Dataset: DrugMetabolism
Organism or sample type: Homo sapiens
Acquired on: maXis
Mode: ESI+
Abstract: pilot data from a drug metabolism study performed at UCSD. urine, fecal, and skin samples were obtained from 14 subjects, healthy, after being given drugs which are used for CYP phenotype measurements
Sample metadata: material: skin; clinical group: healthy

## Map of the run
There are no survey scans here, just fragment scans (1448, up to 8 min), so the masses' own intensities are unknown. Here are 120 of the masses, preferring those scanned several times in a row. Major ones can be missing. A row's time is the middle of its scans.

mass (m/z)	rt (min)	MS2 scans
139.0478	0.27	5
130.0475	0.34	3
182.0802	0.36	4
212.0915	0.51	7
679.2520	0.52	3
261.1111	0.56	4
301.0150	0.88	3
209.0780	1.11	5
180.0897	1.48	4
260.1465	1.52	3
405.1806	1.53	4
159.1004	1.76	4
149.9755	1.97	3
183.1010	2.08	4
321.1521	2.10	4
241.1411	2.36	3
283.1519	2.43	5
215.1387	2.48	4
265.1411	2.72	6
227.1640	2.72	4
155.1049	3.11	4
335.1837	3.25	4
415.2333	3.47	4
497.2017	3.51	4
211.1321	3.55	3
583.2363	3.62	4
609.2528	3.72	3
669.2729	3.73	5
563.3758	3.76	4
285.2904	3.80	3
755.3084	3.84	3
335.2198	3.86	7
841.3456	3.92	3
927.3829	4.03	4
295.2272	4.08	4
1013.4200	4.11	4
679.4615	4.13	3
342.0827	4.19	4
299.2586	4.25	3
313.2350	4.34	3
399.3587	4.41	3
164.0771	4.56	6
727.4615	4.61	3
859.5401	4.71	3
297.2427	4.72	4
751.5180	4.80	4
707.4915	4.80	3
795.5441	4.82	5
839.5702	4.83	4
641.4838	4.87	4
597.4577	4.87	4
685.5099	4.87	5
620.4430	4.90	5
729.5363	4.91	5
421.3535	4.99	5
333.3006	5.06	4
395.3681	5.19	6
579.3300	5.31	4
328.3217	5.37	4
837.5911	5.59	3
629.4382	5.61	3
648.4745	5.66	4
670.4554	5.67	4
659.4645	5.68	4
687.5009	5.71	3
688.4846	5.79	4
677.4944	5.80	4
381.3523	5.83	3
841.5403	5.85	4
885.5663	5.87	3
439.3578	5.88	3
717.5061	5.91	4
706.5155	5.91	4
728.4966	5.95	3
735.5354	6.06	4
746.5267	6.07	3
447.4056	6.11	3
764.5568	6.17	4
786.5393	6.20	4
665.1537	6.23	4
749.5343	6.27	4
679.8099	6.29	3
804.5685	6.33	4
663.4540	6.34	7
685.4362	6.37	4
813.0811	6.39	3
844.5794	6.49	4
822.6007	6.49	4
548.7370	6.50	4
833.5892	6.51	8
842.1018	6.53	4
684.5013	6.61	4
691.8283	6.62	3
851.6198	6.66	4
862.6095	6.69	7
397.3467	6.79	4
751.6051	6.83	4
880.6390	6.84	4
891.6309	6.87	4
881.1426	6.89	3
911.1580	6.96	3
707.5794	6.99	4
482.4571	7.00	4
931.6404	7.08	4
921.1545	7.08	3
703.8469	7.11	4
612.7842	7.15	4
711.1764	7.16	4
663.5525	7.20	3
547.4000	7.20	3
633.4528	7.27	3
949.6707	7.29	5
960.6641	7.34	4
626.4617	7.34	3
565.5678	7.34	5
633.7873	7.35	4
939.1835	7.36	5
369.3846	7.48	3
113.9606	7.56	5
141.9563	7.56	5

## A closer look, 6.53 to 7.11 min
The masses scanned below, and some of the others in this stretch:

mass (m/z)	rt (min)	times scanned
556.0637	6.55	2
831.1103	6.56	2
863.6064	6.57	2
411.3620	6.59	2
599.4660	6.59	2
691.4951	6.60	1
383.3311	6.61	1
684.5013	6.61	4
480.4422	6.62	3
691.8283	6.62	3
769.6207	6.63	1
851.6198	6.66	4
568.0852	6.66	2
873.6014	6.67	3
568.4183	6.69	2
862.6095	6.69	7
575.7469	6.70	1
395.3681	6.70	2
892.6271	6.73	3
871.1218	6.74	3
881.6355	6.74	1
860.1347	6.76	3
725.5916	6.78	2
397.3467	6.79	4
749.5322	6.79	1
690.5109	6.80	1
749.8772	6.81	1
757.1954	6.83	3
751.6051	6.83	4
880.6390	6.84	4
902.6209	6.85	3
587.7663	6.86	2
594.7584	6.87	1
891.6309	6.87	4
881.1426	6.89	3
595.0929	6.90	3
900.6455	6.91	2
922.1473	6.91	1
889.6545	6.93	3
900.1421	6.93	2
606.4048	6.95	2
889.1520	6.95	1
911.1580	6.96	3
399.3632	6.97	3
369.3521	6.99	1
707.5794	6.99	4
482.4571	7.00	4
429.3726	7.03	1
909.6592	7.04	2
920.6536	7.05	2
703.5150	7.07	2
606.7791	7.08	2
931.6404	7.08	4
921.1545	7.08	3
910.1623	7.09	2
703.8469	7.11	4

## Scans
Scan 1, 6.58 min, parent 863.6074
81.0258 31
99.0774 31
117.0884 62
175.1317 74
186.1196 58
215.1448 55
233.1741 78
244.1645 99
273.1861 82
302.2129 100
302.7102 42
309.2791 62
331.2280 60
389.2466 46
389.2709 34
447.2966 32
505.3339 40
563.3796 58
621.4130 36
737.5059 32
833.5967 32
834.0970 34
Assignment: Mass differences fit CH2O to 833.5967.

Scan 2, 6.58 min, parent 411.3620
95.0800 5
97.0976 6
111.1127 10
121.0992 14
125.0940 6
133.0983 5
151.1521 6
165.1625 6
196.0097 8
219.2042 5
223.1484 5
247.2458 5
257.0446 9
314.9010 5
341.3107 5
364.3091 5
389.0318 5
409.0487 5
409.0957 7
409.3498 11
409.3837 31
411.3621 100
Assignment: Ion formula probably C29H47O+. This scan alone may not settle the call.

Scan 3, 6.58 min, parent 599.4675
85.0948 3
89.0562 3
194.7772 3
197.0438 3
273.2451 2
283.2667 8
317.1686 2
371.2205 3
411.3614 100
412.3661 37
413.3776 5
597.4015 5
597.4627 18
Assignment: Ion C38H63O5+, likely [M+H]+ of C38H62O5; structure open.
Structure candidates for C38H62O5 [M+H]+, most likely first:
  CCC(CCC(C)C1CCC2C3C(=O)C=C4CC(OC(=O)CCCCCCCC(=O)O)CCC4(C)C3CCC12C)C(C)C (in silico): 0.18
  not listed: 0.82
Peak formulas, by exact mass:
  411.3614 C29H47O+
  413.3776 C29H49O+

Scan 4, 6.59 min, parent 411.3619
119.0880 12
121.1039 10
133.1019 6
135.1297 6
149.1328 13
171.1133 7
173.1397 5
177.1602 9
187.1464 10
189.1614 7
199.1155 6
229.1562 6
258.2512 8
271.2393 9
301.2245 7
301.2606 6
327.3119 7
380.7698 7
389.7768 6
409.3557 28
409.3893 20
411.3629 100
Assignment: Ion formula probably C29H47O+. This scan alone may not settle the call.

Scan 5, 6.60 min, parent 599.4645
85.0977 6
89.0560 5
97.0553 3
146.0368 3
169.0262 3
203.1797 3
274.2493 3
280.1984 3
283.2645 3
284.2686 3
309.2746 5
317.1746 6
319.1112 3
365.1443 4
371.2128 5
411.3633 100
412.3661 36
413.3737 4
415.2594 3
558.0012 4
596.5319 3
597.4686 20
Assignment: Ion C38H63O5+, likely [M+H]+ of C38H62O5; structure open.
Structure candidates for C38H62O5 [M+H]+, most likely first:
  CCC(CCC(C)C1CCC2C3C(=O)C=C4CC(OC(=O)CCCCCCCC(=O)O)CCC4(C)C3CCC12C)C(C)C (in silico): 0.18
  not listed: 0.82
Peak formulas, by exact mass:
  309.2746 C20H37O2+
  317.1746 C19H25O4+
  411.3633 C29H47O+
  413.3737 C29H49O+

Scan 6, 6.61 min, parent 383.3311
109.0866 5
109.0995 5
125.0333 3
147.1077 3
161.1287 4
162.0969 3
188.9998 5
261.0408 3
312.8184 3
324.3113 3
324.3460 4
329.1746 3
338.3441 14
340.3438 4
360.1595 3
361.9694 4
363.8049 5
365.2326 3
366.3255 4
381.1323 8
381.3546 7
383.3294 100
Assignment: Ion formula probably C27H43O+. This scan alone may not settle the call.

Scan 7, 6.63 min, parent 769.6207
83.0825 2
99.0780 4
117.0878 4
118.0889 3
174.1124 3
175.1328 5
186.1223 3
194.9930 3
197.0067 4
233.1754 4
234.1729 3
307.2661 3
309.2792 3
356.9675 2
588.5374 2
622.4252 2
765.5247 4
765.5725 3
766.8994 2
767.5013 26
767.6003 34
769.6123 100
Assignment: No annotation.

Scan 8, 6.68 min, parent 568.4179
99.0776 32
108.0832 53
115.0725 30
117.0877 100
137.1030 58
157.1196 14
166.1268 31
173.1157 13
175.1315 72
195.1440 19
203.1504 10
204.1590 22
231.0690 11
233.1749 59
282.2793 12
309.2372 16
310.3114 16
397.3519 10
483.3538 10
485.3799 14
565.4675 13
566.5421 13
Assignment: Unknown.

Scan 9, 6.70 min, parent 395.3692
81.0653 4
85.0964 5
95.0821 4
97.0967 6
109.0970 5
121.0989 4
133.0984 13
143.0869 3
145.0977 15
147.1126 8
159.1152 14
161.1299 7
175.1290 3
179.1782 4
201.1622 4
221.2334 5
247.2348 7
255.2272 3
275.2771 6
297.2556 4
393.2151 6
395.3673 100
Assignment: Ion formula probably C29H47+. This scan alone may not settle the call.

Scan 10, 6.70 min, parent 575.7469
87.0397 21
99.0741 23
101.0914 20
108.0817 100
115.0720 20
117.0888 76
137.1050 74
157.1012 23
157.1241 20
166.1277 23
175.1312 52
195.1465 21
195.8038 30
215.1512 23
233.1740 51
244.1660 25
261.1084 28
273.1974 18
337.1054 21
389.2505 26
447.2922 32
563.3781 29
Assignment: Small ions: 157.1012 C12H13+, 108.0817 C7H10N+.

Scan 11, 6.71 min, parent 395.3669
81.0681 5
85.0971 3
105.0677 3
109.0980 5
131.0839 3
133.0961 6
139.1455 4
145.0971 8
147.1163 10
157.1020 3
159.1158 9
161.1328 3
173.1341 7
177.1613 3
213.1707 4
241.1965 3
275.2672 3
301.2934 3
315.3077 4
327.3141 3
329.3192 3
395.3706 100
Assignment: Candidate ion formulas, none certain: C24H47N2O2+ 0.08.

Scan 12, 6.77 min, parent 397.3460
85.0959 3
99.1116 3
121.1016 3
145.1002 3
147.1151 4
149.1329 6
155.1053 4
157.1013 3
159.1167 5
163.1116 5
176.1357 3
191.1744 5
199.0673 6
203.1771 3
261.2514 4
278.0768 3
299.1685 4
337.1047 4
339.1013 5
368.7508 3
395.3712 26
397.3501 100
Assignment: Small ions: 159.1167 C12H15+, 149.1329 C11H17+, 121.1016 C9H13+.

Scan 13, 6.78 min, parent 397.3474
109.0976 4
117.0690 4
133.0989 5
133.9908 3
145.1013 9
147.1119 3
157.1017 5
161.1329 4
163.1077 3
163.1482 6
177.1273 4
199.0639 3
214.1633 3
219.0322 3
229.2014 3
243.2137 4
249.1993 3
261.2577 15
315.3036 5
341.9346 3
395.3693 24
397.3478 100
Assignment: Ion formula probably C28H45O+. This scan alone may not settle the call.

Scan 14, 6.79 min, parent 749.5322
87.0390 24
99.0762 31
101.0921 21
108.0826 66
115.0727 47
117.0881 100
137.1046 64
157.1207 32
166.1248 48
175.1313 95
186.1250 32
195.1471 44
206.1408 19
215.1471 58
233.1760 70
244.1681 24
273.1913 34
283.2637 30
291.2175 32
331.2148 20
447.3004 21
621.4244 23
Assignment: Ion formula probably C42H78KO8+. Another ion of the same compound would help confirm this. Much of the strong signal is not assigned to this ion.

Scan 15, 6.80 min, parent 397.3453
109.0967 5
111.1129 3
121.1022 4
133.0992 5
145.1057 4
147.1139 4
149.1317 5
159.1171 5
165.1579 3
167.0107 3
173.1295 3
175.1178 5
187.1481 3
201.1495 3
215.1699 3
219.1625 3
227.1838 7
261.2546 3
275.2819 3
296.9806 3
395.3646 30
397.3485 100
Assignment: Composition C28H45O+; not identified further. This scan alone may not settle the call.

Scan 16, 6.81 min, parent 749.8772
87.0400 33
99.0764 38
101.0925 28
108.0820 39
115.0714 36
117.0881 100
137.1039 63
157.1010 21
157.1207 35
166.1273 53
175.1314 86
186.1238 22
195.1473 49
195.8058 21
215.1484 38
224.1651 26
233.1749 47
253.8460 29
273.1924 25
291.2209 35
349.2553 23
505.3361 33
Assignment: Small ions: 157.1010 C12H13+, 108.0820 C7H10N+.

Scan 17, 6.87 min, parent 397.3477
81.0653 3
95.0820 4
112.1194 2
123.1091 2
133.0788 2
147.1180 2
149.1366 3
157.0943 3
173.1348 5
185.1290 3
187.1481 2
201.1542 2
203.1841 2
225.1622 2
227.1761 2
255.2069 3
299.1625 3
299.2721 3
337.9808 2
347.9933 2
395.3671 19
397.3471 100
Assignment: Composition C28H45O+; not identified further. This scan alone may not settle the call.

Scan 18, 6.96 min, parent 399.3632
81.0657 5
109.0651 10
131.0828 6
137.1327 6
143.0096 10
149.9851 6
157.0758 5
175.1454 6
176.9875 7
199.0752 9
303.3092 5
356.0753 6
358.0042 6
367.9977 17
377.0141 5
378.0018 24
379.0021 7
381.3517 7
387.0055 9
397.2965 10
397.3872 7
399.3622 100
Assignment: Ion formula probably C28H47O+. This scan alone may not settle the call.

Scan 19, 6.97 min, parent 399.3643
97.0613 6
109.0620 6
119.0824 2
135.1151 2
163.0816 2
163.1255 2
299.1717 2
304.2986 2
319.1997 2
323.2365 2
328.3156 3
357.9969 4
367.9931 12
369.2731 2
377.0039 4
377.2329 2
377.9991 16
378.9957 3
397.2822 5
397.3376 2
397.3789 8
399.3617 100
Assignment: Ion formula probably C28H47O+. This scan alone may not settle the call.

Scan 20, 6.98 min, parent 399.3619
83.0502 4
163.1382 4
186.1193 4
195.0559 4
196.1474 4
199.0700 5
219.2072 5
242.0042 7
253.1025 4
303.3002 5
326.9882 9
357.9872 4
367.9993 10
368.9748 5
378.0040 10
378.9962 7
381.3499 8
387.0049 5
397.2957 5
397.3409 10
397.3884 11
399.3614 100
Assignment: Ion formula probably C28H47O+. This scan alone may not settle the call.

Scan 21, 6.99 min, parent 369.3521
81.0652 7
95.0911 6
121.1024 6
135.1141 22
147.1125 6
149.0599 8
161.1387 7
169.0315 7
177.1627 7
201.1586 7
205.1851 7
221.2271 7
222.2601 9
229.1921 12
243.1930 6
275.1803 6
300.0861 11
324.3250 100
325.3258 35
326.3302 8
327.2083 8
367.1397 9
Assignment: Ion formula probably C27H45+. This scan alone may not settle the call.

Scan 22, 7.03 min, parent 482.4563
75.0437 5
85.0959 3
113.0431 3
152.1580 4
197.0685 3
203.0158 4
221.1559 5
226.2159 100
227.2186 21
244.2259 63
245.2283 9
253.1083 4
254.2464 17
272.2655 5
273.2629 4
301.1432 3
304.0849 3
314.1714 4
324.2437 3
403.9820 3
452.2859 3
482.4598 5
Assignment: Ion formula probably C30H60NO3+.
Structure candidates for C30H59NO3 [M+H]+, most likely first:
  CCCCCCCCCCCCCCCC(=O)OCCNC(=O)CCCCCCCCCCC (in silico): 0.14
  not listed: 0.86
Peak formulas, by exact mass:
  75.0437 C3H7O2+
  226.2159 C14H28NO+
  244.2259 C14H30NO2+
  254.2464 C16H32NO+
  482.4598 C30H60NO3+ (precursor)

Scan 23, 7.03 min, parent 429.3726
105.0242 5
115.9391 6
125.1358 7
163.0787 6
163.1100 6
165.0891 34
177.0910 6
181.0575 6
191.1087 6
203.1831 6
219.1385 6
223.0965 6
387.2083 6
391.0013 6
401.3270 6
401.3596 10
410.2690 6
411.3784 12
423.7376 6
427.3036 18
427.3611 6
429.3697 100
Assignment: Ion formula probably C29H49O2+.

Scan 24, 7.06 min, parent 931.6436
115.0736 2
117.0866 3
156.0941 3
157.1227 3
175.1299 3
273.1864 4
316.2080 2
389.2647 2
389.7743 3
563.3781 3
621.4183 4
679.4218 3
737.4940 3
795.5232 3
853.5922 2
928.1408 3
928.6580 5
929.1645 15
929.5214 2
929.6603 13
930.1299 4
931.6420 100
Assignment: Mass differences fit C6H6 to 853.5922.

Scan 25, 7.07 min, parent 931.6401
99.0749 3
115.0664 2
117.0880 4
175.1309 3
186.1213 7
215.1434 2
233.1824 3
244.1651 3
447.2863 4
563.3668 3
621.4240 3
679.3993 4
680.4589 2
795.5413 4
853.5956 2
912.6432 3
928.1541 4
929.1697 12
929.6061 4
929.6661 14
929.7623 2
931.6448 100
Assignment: Mass differences fit C6H6 to 853.5956.

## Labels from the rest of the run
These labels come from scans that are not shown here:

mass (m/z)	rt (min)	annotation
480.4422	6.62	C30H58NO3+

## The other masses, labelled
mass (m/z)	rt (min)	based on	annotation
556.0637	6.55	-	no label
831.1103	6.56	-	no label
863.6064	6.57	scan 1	no label
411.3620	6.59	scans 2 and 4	tentatively C29H47O+
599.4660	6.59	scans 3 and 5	probably C38H62O5 [M+H]+
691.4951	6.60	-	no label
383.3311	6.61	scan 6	tentatively C27H43O+
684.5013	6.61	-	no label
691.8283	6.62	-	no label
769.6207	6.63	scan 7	no label
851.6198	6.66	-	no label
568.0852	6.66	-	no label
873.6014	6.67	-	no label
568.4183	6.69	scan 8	no label
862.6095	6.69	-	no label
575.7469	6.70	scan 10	no label
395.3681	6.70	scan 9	tentatively C29H47+
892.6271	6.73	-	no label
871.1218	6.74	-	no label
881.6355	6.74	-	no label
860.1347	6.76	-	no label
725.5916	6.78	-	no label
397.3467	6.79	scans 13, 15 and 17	tentatively C28H45O+
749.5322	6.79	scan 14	tentatively C42H78KO8+ (the spectrum may be mixed)
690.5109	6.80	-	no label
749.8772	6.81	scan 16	no label
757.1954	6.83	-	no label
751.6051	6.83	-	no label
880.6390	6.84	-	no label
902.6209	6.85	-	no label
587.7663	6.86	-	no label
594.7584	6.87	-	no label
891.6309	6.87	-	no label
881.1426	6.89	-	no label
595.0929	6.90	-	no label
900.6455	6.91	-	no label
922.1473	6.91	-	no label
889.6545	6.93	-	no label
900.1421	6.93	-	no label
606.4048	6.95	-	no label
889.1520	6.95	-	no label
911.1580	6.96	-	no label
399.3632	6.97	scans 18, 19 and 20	tentatively C28H47O+
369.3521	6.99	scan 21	tentatively C27H45+
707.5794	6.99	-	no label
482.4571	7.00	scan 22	tentatively C30H60NO3+
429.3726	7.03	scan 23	tentatively C29H49O2+
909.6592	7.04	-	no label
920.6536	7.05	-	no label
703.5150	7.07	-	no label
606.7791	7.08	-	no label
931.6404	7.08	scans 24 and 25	no label
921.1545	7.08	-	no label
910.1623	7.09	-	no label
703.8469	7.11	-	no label